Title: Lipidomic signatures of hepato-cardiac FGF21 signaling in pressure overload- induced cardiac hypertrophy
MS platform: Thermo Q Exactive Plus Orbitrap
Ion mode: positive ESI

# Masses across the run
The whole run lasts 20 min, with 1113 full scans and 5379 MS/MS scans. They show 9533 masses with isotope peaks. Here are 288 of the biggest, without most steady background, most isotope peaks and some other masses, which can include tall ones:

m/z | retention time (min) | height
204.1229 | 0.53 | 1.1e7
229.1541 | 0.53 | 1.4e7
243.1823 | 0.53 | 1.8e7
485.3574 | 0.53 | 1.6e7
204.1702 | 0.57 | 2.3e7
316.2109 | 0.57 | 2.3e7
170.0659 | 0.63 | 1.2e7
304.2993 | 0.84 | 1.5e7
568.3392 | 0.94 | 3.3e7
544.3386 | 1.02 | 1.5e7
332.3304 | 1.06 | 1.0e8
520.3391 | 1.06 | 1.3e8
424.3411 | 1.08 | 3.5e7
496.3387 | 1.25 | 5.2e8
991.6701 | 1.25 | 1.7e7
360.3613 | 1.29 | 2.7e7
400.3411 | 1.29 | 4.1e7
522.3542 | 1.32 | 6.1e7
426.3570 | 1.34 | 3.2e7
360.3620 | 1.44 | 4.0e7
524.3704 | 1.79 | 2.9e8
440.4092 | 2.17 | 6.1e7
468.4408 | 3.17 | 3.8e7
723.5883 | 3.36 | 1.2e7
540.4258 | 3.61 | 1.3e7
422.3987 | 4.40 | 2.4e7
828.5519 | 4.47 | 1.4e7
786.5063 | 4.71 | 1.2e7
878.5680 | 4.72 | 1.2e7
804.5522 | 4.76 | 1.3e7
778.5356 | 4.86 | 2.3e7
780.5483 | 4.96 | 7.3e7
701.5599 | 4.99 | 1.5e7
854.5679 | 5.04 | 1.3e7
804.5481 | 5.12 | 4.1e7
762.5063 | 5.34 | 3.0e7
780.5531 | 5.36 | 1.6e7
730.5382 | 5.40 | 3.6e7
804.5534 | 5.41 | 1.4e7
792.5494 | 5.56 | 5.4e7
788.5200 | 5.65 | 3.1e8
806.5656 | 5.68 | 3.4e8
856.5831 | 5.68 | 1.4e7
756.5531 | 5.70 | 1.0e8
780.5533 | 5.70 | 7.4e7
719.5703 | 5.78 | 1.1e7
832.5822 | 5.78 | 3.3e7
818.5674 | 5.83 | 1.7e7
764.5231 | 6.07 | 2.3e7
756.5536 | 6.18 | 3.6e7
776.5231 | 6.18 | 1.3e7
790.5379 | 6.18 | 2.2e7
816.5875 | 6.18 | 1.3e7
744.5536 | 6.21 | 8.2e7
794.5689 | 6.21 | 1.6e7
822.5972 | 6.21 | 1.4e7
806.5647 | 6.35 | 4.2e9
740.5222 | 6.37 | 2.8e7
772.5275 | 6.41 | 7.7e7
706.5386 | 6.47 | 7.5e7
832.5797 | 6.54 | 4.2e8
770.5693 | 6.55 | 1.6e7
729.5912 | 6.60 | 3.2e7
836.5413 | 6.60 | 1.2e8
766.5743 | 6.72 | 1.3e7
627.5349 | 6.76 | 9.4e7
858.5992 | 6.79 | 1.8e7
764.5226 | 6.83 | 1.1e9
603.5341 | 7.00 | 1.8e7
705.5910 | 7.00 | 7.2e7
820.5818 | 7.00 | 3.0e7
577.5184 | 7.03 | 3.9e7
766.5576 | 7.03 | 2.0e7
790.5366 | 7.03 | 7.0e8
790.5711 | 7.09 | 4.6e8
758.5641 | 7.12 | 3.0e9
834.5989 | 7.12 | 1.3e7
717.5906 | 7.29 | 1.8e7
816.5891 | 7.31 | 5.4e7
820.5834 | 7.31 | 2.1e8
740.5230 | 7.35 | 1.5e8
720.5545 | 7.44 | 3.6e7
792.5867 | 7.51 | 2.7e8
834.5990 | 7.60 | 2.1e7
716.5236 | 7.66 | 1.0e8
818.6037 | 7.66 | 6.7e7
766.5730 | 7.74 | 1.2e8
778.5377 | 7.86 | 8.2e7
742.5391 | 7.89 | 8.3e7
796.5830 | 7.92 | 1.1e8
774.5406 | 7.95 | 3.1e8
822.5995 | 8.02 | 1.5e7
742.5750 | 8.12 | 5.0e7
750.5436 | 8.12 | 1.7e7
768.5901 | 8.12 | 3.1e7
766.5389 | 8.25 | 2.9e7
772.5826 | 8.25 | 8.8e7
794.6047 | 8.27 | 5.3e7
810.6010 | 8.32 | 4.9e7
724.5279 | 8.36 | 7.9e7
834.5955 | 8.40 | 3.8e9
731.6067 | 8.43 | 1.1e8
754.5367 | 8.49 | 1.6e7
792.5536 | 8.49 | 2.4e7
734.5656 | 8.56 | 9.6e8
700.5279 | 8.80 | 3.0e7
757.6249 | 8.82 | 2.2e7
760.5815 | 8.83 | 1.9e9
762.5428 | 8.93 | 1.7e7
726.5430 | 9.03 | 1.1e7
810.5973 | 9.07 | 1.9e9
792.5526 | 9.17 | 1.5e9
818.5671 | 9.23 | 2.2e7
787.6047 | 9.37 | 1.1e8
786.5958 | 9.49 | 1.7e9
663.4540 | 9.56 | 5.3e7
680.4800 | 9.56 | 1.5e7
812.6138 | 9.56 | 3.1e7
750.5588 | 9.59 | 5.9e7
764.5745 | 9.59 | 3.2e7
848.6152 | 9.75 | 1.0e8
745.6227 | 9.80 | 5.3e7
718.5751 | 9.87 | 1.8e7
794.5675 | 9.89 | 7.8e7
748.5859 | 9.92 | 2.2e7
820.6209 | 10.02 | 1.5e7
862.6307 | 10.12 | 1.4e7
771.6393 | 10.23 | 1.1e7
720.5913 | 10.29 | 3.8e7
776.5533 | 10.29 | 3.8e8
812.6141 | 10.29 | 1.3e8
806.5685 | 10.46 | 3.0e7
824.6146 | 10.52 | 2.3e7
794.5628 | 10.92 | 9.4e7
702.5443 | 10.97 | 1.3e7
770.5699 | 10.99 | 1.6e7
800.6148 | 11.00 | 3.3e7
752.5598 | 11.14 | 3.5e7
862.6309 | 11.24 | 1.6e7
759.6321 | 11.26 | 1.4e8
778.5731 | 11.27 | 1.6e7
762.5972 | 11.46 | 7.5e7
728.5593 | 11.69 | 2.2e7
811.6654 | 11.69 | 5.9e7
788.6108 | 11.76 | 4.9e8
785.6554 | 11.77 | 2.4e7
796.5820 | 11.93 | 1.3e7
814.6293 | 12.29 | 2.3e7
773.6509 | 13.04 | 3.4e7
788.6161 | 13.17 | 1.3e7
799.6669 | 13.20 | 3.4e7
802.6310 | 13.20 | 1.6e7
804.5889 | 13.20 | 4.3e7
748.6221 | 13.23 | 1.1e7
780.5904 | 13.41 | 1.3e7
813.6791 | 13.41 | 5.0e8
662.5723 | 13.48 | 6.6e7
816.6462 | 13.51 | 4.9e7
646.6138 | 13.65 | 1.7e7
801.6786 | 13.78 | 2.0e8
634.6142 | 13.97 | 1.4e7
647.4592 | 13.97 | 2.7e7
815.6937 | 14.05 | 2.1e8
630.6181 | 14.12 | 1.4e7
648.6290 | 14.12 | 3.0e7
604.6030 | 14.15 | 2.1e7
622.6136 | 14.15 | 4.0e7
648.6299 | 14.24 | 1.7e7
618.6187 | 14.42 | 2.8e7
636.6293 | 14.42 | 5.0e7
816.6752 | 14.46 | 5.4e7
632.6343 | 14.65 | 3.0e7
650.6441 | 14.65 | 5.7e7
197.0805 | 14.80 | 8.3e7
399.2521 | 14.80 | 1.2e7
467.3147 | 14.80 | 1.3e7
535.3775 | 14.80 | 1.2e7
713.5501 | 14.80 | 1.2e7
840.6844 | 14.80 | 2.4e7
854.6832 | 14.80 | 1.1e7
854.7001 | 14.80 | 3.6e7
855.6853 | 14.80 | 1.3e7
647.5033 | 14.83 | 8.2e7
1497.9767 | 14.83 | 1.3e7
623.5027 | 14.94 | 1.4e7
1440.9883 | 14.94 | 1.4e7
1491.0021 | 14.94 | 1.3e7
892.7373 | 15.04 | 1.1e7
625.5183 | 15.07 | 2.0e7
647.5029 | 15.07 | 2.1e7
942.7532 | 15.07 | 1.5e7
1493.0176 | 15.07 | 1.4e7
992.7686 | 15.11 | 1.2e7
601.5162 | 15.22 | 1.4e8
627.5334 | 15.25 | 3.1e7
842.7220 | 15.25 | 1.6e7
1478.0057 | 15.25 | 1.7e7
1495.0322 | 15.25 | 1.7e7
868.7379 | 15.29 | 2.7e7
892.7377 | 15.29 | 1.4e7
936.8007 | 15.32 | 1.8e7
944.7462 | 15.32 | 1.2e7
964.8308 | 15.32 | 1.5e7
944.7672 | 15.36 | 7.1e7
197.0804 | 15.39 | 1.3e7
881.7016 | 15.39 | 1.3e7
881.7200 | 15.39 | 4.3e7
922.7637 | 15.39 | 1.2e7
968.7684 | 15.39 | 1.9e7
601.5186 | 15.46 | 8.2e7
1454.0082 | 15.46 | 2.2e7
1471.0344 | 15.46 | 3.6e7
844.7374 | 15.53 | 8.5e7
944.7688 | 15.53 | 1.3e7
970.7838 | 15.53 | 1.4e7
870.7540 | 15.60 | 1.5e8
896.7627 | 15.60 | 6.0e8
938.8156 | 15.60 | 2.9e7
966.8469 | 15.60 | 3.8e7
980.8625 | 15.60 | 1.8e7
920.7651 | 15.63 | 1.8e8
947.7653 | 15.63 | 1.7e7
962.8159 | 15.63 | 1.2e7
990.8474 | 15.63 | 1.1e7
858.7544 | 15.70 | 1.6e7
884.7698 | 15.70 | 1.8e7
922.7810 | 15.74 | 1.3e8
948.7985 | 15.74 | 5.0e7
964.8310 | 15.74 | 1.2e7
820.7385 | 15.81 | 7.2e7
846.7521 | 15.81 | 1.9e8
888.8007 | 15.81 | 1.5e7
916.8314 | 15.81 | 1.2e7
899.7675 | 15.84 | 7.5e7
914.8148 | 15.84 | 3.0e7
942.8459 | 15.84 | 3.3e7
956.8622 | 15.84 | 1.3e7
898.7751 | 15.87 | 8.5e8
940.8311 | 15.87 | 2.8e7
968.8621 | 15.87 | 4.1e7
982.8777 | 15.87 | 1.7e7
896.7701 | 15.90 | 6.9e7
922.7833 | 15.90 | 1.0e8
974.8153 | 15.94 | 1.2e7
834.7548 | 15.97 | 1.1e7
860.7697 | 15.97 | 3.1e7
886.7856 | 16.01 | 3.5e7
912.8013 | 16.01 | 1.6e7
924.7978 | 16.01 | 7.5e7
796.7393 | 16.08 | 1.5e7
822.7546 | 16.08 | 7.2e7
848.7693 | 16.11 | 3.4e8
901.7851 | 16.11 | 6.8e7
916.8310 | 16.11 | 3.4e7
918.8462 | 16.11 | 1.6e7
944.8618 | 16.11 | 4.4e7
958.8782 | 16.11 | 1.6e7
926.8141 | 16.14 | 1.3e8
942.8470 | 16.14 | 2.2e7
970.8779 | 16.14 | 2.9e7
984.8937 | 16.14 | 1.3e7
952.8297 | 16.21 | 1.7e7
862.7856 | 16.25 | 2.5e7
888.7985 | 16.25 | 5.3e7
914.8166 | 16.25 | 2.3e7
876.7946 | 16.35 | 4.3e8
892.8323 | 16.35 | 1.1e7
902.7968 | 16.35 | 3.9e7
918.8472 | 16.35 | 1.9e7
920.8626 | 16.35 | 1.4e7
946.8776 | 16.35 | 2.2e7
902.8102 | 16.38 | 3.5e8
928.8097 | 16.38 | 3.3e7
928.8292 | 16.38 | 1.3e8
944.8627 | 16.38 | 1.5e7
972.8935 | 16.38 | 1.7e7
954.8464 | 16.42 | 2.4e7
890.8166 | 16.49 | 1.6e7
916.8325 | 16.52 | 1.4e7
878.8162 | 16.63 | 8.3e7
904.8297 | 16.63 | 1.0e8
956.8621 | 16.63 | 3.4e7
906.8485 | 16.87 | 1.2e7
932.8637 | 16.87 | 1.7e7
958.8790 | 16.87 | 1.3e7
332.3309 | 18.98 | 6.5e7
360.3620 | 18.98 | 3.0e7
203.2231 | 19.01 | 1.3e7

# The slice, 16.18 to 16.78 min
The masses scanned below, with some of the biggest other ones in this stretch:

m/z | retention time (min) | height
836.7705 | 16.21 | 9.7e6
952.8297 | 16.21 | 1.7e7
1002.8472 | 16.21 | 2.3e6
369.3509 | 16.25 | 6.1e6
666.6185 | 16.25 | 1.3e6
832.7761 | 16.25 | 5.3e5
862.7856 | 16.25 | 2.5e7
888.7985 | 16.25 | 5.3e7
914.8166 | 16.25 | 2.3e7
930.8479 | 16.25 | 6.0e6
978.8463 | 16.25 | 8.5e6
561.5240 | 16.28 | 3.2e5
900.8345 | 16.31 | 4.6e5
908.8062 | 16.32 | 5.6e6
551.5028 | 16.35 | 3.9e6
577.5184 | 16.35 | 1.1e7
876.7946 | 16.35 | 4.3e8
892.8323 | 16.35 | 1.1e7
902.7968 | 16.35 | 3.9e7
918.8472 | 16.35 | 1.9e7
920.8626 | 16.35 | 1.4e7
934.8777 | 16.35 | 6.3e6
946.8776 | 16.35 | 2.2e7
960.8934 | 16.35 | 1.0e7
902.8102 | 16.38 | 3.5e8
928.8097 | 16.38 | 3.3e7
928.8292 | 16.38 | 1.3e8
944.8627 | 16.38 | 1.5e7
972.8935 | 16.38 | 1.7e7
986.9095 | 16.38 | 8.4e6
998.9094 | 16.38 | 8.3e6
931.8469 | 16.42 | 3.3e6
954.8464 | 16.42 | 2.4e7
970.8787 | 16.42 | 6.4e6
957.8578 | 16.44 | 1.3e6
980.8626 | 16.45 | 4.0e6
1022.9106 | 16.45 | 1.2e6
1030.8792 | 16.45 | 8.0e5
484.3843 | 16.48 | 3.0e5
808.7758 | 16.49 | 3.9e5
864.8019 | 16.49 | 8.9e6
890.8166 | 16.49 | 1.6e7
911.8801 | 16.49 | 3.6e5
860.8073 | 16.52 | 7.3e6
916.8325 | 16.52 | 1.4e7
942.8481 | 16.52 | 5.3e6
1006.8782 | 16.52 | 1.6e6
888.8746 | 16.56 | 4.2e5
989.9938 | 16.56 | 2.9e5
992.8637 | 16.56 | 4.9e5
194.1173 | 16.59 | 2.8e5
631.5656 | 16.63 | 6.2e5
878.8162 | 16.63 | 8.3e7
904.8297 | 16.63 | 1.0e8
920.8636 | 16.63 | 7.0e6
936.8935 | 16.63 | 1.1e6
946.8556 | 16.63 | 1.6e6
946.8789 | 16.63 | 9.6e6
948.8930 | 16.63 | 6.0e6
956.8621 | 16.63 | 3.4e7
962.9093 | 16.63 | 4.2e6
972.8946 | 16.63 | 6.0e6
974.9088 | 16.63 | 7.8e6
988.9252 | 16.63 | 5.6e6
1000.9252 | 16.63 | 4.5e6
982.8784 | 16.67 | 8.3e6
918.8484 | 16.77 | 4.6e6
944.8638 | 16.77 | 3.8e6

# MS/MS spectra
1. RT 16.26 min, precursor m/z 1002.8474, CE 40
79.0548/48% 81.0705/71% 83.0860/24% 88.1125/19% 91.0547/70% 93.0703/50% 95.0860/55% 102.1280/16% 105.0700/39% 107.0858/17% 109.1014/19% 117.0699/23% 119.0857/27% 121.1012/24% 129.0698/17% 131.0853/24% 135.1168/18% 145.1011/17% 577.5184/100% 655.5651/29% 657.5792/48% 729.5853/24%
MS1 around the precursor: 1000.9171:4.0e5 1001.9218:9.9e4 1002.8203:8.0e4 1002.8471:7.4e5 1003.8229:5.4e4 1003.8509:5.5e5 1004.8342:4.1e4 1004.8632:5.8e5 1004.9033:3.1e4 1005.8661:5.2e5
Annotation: C65H112NO6+; most likely C65H108O6 as [M+NH4]+. No structure assigned. (p = 0.96). Likely class: Glycerolipids.
Fragment ions: 79.0548 C6H7+; 81.0705 C6H9+; 83.0860 C6H11+; 91.0547 C7H7+; 93.0703 C7H9+; 95.0860 C7H11+; 105.0700 C8H9+; 107.0858 C8H11+; 109.1014 C8H13+; 117.0699 C9H9+; 119.0857 C9H11+; 121.1012 C9H13+; 129.0698 C10H9+; 131.0853 C10H11+; 135.1168 C10H15+; 145.1011 C11H13+; 577.5184 C37H69O4+; 655.5651 C43H75O4+; 729.5853 C49H77O4+

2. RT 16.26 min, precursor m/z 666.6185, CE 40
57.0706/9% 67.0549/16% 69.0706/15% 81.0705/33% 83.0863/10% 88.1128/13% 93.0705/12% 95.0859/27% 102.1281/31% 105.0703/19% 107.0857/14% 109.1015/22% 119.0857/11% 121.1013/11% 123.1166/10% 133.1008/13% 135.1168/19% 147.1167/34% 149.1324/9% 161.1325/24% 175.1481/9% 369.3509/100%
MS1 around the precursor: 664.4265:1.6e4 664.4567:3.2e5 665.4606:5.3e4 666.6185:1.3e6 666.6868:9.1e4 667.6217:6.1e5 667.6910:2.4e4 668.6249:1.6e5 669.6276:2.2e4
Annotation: Ion formula C45H80NO2+; adduct and structure open. (p = 1.00).
Fragment ions: 57.0706 C4H9+; 67.0549 C5H7+; 69.0706 C5H9+; 81.0705 C6H9+; 83.0863 C6H11+; 93.0705 C7H9+; 95.0859 C7H11+; 105.0703 C8H9+; 107.0857 C8H11+; 109.1015 C8H13+; 119.0857 C9H11+; 121.1013 C9H13+; 123.1166 C9H15+; 133.1008 C10H13+; 135.1168 C10H15+; 147.1167 C11H15+; 149.1324 C11H17+; 161.1325 C12H17+; 175.1481 C13H19+; 369.3509 C27H45+

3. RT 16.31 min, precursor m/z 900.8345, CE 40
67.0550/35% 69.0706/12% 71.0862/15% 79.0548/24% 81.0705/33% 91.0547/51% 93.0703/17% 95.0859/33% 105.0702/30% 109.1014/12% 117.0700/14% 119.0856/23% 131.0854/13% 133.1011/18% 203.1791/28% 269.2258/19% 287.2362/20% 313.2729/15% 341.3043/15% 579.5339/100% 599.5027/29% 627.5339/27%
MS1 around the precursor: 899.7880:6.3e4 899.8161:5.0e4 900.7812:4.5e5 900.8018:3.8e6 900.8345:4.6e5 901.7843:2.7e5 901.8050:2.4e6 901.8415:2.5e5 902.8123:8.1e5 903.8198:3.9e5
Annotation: Small ions: 133.1011 C10H13+, 131.0854 C10H11+, 119.0856 C9H11+, 117.0700 C9H9+, 109.1014 C8H13+, 105.0702 C8H9+, 95.0859 C7H11+, 93.0703 C7H9+, 91.0547 C7H7+, 81.0705 C6H9+, 79.0548 C6H7+, 71.0862 C5H11+, 69.0706 C5H9+, 67.0550 C5H7+. The spectrum may be mixed.

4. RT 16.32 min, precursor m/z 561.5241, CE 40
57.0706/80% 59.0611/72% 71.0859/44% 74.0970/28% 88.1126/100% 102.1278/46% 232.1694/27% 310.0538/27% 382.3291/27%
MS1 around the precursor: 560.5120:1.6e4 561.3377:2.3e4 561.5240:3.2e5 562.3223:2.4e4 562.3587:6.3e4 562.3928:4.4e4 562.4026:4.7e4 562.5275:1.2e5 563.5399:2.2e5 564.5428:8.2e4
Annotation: Tentative composition C37H69O3+. Another ion of the same compound would help confirm this. Much of the strong signal is not assigned to this ion.

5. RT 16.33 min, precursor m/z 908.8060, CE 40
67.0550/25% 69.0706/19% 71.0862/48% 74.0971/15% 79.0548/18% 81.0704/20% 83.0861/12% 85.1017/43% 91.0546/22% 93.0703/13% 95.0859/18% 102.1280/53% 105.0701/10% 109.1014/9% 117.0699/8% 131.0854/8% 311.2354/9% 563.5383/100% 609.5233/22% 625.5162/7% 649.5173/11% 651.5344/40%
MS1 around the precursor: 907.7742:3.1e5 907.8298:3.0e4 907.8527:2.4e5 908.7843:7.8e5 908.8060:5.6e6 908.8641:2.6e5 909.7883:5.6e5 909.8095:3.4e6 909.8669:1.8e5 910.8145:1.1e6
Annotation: Ion formula C59H106NO5+; adduct and structure open. (p = 0.92).
Fragment ions: 67.0550 C5H7+; 69.0706 C5H9+; 71.0862 C5H11+; 79.0548 C6H7+; 81.0704 C6H9+; 83.0861 C6H11+; 85.1017 C6H13+; 91.0546 C7H7+; 93.0703 C7H9+; 95.0859 C7H11+; 105.0701 C8H9+; 109.1014 C8H13+; 117.0699 C9H9+; 131.0854 C10H11+; 563.5383 C37H71O3+; 609.5233 C41H69O3+; 651.5344 C43H71O4+

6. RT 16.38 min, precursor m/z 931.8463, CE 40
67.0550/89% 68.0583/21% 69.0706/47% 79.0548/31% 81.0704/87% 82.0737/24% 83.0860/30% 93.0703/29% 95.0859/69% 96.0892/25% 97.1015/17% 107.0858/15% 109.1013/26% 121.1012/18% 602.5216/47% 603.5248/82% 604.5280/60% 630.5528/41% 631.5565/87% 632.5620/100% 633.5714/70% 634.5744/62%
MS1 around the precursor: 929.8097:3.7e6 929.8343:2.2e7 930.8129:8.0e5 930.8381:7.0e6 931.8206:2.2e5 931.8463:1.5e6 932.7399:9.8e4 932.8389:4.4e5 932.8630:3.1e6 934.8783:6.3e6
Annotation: Ion formula C58H111N2O6+; adduct and structure open. Another ion of the same compound would help confirm this. (p = 0.91).
Fragment ions: 67.0550 C5H7+; 69.0706 C5H9+; 79.0548 C6H7+; 81.0704 C6H9+; 83.0860 C6H11+; 93.0703 C7H9+; 95.0859 C7H11+; 97.1015 C7H13+; 107.0858 C8H11+; 109.1013 C8H13+; 121.1012 C9H13+; 603.5248 C38H69NO4+•; 631.5565 C40H73NO4+•; 632.5620 C40H74NO4+; 633.5714 C40H75NO4+•

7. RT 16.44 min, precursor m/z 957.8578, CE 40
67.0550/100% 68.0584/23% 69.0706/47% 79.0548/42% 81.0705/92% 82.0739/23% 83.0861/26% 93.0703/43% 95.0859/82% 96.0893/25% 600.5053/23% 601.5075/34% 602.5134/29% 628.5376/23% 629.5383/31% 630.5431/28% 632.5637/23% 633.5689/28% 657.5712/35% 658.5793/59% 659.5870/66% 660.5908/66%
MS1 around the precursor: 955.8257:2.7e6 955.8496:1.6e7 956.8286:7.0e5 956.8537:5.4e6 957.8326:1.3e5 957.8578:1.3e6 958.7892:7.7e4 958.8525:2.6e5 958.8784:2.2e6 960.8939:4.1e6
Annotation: Ion formula C60H113N2O6+; adduct and structure open. Another ion of the same compound would help confirm this. (p = 0.96).
Fragment ions: 67.0550 C5H7+; 69.0706 C5H9+; 79.0548 C6H7+; 81.0705 C6H9+; 83.0861 C6H11+; 93.0703 C7H9+; 95.0859 C7H11+; 601.5075 C38H67NO4+•; 602.5134 C38H68NO4+; 629.5383 C40H71NO4+•; 632.5637 C40H74NO4+; 633.5689 C40H75NO4+•; 657.5712 C42H75NO4+•; 658.5793 C42H76NO4+; 659.5870 C42H77NO4+•; 660.5908 C42H78NO4+

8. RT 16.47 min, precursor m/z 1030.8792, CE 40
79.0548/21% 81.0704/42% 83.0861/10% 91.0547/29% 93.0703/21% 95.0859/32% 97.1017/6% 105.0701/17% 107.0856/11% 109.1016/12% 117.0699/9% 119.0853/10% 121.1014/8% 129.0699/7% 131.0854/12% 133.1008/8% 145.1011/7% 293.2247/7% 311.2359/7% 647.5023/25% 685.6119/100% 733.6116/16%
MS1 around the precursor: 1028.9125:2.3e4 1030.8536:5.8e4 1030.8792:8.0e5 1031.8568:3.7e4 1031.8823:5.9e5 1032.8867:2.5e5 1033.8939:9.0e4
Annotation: Tentative composition C67H116NO6+.
Fragment ions: 79.0548 C6H7+; 81.0704 C6H9+; 83.0861 C6H11+; 91.0547 C7H7+; 93.0703 C7H9+; 95.0859 C7H11+; 97.1017 C7H13+; 105.0701 C8H9+; 107.0856 C8H11+; 109.1016 C8H13+; 117.0699 C9H9+; 119.0853 C9H11+; 121.1014 C9H13+; 129.0699 C10H9+; 131.0854 C10H11+; 133.1008 C10H13+; 145.1011 C11H13+; 647.5023 C43H67O4+; 685.6119 C45H81O4+; 733.6116 C49H81O4+

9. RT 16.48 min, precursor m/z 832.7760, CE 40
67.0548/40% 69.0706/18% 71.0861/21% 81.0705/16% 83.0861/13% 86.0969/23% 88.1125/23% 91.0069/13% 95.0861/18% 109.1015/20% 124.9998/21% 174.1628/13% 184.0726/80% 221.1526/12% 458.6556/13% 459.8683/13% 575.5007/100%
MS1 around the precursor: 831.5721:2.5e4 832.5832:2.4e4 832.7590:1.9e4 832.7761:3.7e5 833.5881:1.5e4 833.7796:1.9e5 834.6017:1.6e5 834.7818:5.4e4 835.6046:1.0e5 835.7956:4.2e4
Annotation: Small ions: 109.1015 C8H13+, 95.0861 C7H11+, 88.1125 C5H14N+, 86.0969 C5H12N+, 83.0861 C6H11+, 81.0705 C6H9+, 71.0861 C5H11+, 69.0706 C5H9+, 67.0548 C5H7+.

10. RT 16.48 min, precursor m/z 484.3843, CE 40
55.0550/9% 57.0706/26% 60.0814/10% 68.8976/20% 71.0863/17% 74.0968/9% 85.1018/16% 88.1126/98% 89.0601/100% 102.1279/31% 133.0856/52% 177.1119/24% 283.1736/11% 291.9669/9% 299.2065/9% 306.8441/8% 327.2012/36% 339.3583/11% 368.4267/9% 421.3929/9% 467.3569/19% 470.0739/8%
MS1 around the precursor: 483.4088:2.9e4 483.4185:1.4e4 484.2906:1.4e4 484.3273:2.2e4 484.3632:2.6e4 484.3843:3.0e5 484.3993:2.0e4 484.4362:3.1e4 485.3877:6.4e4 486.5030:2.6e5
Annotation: Tentative composition C24H54NO8+. (p = 0.85). Likely class: Organooxygen compounds.
Fragment ions: 55.0550 C4H7+; 57.0706 C4H9+; 71.0863 C5H11+; 85.1018 C6H13+; 89.0601 C4H9O2+; 133.0856 C6H13O3+; 177.1119 C8H17O4+; 327.2012 C14H31O8+; 467.3569 C24H51O8+

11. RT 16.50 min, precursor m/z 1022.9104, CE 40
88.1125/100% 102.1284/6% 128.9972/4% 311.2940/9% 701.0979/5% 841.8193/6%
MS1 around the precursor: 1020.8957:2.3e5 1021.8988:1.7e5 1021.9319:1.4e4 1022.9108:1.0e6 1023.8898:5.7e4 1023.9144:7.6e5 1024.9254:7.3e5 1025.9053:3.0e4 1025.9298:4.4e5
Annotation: Tentative composition C64H121NNaO6+. Another ion of the same compound would help confirm this. (p = 0.71).
Fragment ions: 88.1125 C5H14N+; 102.1284 C6H16N+; 311.2940 C20H39O2+

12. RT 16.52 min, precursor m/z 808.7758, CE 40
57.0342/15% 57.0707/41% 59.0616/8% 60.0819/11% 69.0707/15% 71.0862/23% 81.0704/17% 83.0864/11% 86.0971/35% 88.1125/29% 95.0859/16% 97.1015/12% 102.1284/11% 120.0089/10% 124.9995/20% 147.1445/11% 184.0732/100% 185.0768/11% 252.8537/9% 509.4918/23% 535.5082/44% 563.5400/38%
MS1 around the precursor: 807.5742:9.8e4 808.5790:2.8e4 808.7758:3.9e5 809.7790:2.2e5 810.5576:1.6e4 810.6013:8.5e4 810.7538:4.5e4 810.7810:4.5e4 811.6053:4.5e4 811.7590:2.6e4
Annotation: Small ions: 102.1284 C6H16N+, 97.1015 C7H13+, 95.0859 C7H11+, 88.1125 C5H14N+, 86.0971 C5H12N+, 83.0864 C6H11+, 81.0704 C6H9+, 71.0862 C5H11+, 69.0707 C5H9+, 60.0819 C3H10N+, 57.0707 C4H9+, 57.0342 C3H5O+.

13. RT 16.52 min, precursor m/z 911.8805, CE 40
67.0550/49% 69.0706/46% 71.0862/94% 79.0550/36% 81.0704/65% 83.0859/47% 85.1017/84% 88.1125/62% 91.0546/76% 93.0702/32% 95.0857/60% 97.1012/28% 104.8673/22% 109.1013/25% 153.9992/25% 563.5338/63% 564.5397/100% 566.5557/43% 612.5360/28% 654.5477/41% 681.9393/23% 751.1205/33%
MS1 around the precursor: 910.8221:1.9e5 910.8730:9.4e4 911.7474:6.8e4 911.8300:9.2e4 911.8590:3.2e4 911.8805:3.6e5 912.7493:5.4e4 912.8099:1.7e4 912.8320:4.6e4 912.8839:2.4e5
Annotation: Small ions: 109.1013 C8H13+, 97.1012 C7H13+, 95.0857 C7H11+, 93.0702 C7H9+, 91.0546 C7H7+, 88.1125 C5H14N+, 85.1017 C6H13+, 83.0859 C6H11+, 81.0704 C6H9+, 79.0550 C6H7+, 71.0862 C5H11+, 69.0706 C5H9+, 67.0550 C5H7+.

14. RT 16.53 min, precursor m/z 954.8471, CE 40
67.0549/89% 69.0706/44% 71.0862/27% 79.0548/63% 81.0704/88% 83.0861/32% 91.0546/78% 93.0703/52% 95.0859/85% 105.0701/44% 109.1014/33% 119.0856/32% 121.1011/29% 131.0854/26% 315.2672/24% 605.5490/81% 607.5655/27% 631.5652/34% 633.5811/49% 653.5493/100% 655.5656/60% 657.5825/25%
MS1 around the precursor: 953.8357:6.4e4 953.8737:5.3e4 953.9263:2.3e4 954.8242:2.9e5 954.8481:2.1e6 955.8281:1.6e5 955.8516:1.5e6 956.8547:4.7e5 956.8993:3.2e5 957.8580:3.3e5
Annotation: C61H112NO6+; most likely C61H108O6 as [M+NH4]+. No structure assigned. (p = 0.96).
Fragment ions: 67.0549 C5H7+; 69.0706 C5H9+; 71.0862 C5H11+; 79.0548 C6H7+; 81.0704 C6H9+; 83.0861 C6H11+; 91.0546 C7H7+; 93.0703 C7H9+; 95.0859 C7H11+; 105.0701 C8H9+; 109.1014 C8H13+; 119.0856 C9H11+; 121.1011 C9H13+; 131.0854 C10H11+; 605.5490 C39H73O4+; 607.5655 C39H75O4+; 631.5652 C41H75O4+; 633.5811 C41H77O4+; 653.5493 C43H73O4+; 655.5656 C43H75O4+; 657.5825 C43H77O4+

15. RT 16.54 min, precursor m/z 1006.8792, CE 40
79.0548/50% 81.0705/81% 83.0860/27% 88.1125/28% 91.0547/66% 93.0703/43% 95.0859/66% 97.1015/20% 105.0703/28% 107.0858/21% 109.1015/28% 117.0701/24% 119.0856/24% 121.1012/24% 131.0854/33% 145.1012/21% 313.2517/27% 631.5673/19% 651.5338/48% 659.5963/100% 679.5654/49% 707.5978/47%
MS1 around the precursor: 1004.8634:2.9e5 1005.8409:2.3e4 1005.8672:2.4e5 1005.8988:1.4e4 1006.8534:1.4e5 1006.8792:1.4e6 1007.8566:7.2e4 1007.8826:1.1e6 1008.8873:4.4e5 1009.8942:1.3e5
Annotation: Ion formula C65H116NO6+; adduct and structure open. (p = 0.98). Likely class: Glycerolipids.
Fragment ions: 79.0548 C6H7+; 81.0705 C6H9+; 83.0860 C6H11+; 91.0547 C7H7+; 93.0703 C7H9+; 95.0859 C7H11+; 97.1015 C7H13+; 105.0703 C8H9+; 107.0858 C8H11+; 109.1015 C8H13+; 117.0701 C9H9+; 119.0856 C9H11+; 121.1012 C9H13+; 131.0854 C10H11+; 145.1012 C11H13+; 313.2517 C22H33O+; 631.5673 C41H75O4+; 651.5338 C43H71O4+; 659.5963 C43H79O4+; 679.5654 C45H75O4+; 707.5978 C47H79O4+

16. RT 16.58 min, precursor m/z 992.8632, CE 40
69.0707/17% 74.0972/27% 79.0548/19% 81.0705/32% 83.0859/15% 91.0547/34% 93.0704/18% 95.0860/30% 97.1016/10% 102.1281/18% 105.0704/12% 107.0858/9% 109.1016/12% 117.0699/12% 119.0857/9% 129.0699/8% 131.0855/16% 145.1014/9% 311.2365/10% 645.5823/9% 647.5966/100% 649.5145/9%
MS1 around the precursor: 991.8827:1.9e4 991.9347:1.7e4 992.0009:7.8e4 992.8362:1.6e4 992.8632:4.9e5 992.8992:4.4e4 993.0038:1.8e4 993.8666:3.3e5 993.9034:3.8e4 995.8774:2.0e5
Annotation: Ion formula C64H114NO6+; adduct and structure open. (p = 0.97). Likely class: Glycerolipids.
Fragment ions: 69.0707 C5H9+; 79.0548 C6H7+; 81.0705 C6H9+; 83.0859 C6H11+; 91.0547 C7H7+; 93.0704 C7H9+; 95.0860 C7H11+; 97.1016 C7H13+; 105.0704 C8H9+; 107.0858 C8H11+; 109.1016 C8H13+; 117.0699 C9H9+; 119.0857 C9H11+; 129.0699 C10H9+; 131.0855 C10H11+; 145.1014 C11H13+; 311.2365 C22H31O+; 645.5823 C42H77O4+; 647.5966 C42H79O4+

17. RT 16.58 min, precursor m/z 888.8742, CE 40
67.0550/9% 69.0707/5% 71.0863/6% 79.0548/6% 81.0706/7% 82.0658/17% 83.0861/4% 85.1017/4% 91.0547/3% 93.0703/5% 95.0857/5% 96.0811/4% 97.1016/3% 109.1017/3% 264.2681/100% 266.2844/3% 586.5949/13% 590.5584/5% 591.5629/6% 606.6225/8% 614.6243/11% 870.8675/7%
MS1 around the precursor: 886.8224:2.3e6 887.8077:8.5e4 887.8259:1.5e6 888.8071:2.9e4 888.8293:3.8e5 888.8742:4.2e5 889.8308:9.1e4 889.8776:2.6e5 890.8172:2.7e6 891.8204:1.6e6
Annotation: C58H114NO4+; most likely C58H113NO4 as [M+H]+. No structure assigned. (p = 0.90). Likely class: Fatty Acyls.
Fragment ions: 67.0550 C5H7+; 69.0707 C5H9+; 71.0863 C5H11+; 79.0548 C6H7+; 81.0706 C6H9+; 82.0658 C5H8N+; 85.1017 C6H13+; 93.0703 C7H9+; 95.0857 C7H11+; 96.0811 C6H10N+; 264.2681 C18H34N+; 586.5949 C40H76NO+; 606.6225 C40H80NO2+; 614.6243 C42H80NO+; 870.8675 C58H112NO3+
Candidates for C58H113NO4 [M+H]+, with the chance of each: CCCCCCCCCCCCCC=CC(O)C(COC(=O)CCCCCCCCCCCCCCC)NC(=O)CCCCCCCCCCCCCCCCCCCCCCC (in silico), p=20%; none of these, p=80%

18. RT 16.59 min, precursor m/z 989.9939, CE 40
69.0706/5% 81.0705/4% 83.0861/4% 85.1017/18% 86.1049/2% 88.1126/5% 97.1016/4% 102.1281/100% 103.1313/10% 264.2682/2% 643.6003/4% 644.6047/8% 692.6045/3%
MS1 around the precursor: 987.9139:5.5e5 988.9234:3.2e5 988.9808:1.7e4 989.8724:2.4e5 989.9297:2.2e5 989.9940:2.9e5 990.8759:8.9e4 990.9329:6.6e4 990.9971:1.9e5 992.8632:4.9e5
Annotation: Small ions: 102.1281 C6H16N+, 85.1017 C6H13+. The spectrum may be mixed.

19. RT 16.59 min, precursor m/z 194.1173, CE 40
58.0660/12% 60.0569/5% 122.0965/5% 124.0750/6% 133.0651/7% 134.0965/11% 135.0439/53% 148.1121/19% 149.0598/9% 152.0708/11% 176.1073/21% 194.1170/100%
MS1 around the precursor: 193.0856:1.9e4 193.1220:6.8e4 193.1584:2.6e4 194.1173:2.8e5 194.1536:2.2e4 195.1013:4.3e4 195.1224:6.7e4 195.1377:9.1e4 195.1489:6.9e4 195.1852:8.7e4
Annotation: Ion formula C11H16NO2+; adduct and structure open. (p = 0.98).
Fragment ions: 58.0660 C3H8N+; 122.0965 C8H12N+; 133.0651 C9H9O+; 134.0965 C9H12N+; 135.0439 C8H7O2+; 148.1121 C10H14N+; 149.0598 C9H9O2+; 152.0708 C8H10NO2+; 176.1073 C11H14NO+; 194.1170 C11H16NO2+ precursor
Candidates for C11H15NO2 [M+H]+, with the chance of each: 2-phenyl-2-(propylamino)acetic acid, CCCNC(C(=O)O)c1ccccc1, p=11%; 4-[2-(prop-2-enylamino)ethyl]benzene-1,2-diol, C=CCNCCc1ccc(O)c(O)c1, p=4%; none of these, p=85%

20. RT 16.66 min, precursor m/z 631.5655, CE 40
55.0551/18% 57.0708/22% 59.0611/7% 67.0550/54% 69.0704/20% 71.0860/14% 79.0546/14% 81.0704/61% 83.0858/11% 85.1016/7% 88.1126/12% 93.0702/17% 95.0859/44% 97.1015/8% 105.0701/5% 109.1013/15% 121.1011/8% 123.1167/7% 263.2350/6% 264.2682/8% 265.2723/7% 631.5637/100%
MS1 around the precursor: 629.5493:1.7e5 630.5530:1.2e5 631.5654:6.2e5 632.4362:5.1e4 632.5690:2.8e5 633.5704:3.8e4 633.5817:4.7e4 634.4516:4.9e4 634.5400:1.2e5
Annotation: Tentative composition C41H75O4+.
Fragment ions: 55.0551 C4H7+; 57.0708 C4H9+; 67.0550 C5H7+; 69.0704 C5H9+; 71.0860 C5H11+; 79.0546 C6H7+; 81.0704 C6H9+; 83.0858 C6H11+; 85.1016 C6H13+; 93.0702 C7H9+; 95.0859 C7H11+; 97.1015 C7H13+; 105.0701 C8H9+; 109.1013 C8H13+; 121.1011 C9H13+; 123.1167 C9H15+; 631.5637 C41H75O4+ precursor

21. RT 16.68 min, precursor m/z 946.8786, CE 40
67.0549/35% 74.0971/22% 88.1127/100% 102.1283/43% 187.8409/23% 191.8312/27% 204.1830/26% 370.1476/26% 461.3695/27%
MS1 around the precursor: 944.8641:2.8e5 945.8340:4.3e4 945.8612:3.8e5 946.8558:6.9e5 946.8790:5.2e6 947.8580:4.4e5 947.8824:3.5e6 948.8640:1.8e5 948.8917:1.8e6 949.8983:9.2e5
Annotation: Tentative composition C60H116NO6+. (p = 0.76).
Fragment ions: 67.0549 C5H7+

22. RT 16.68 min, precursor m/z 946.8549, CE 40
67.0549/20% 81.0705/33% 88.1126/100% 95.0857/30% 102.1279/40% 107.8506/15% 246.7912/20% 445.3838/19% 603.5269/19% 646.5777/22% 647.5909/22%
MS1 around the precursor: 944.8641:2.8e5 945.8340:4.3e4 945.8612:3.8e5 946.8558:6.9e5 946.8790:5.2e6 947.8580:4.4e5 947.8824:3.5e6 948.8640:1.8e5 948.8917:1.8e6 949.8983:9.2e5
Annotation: Small ions: 102.1279 C6H16N+, 95.0857 C7H11+, 88.1126 C5H14N+, 81.0705 C6H9+, 67.0549 C5H7+. The spectrum may be mixed.

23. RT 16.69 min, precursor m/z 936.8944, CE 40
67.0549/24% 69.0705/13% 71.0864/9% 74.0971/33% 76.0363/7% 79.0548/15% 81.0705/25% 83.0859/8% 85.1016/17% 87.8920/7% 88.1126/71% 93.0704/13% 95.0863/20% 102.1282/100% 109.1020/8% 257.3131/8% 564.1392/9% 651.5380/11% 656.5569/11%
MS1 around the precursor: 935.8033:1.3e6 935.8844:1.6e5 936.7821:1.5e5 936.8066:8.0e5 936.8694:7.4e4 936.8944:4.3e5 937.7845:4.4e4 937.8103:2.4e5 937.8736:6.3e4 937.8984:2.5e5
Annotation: Tentative composition C59H118NO6+. (p = 0.52) The spectrum may be mixed.
Fragment ions: 67.0549 C5H7+; 69.0705 C5H9+; 71.0864 C5H11+; 79.0548 C6H7+; 81.0705 C6H9+; 83.0859 C6H11+; 85.1016 C6H13+; 93.0704 C7H9+; 95.0863 C7H11+; 109.1020 C8H13+

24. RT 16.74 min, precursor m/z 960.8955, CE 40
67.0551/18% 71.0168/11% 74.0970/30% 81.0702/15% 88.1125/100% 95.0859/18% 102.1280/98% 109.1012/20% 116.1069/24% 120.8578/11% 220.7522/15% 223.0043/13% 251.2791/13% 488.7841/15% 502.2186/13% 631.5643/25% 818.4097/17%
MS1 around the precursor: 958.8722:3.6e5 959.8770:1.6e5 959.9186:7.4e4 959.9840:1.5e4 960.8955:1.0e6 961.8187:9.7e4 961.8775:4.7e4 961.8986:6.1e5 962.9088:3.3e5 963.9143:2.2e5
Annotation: Tentative composition C61H118NO6+. (p = 0.53).
Fragment ions: 67.0551 C5H7+; 81.0702 C6H9+; 95.0859 C7H11+; 109.1012 C8H13+; 631.5643 C41H75O4+

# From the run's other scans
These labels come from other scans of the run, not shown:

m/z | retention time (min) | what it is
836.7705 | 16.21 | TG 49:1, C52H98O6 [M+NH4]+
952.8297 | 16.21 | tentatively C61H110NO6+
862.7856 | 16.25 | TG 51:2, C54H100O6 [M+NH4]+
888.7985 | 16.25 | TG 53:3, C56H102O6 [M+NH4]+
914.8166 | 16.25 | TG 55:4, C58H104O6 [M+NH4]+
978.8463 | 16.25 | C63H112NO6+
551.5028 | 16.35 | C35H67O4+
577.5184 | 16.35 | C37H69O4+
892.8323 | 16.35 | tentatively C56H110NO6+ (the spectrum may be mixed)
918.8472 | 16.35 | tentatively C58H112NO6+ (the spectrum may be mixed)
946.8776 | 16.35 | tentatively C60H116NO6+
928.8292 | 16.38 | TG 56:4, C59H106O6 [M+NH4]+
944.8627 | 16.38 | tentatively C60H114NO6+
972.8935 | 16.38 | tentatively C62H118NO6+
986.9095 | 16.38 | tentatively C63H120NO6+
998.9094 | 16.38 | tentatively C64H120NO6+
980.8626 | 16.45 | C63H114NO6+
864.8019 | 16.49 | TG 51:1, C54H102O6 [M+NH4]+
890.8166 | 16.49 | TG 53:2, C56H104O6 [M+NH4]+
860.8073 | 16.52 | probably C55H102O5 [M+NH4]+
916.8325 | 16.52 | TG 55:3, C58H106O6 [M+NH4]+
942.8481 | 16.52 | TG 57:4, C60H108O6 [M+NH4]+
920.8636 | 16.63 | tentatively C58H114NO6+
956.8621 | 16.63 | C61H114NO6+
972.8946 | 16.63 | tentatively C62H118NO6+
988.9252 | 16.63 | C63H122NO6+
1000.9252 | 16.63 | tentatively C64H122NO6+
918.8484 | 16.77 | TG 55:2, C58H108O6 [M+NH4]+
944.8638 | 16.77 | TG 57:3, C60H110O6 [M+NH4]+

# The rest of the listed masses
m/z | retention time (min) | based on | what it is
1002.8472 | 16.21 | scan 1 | probably C65H108O6 [M+NH4]+
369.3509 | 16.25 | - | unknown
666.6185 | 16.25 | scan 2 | C45H80NO2+
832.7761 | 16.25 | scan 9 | unknown
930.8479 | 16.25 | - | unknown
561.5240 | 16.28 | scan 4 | tentatively C37H69O3+ (the spectrum may be mixed)
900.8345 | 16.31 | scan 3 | unknown
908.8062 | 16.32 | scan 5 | C59H106NO5+
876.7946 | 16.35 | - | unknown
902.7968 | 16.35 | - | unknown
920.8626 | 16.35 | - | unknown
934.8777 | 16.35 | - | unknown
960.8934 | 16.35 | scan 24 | tentatively C61H118NO6+
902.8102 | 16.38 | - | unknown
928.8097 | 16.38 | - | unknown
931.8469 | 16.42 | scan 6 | probably C58H111N2O6+
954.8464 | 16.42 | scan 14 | probably C61H108O6 [M+NH4]+
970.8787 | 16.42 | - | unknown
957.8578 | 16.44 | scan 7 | probably C60H113N2O6+
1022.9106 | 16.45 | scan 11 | tentatively C64H121NNaO6+
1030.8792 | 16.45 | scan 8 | tentatively C67H116NO6+
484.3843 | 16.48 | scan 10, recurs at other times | tentatively C24H54NO8+ (perhaps background, or a peak's tail)
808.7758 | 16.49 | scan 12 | unknown
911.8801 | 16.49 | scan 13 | unknown
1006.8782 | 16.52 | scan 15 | C65H116NO6+
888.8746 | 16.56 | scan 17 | probably C58H113NO4 [M+H]+
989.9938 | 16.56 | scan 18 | unknown
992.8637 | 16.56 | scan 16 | C64H114NO6+
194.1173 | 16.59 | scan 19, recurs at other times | C11H16NO2+ (perhaps background, or a peak's tail)
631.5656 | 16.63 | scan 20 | tentatively C41H75O4+
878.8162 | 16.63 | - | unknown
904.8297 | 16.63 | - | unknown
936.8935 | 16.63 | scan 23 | tentatively C59H118NO6+ (the spectrum may be mixed)
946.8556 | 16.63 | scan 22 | unknown
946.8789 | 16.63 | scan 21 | tentatively C60H116NO6+
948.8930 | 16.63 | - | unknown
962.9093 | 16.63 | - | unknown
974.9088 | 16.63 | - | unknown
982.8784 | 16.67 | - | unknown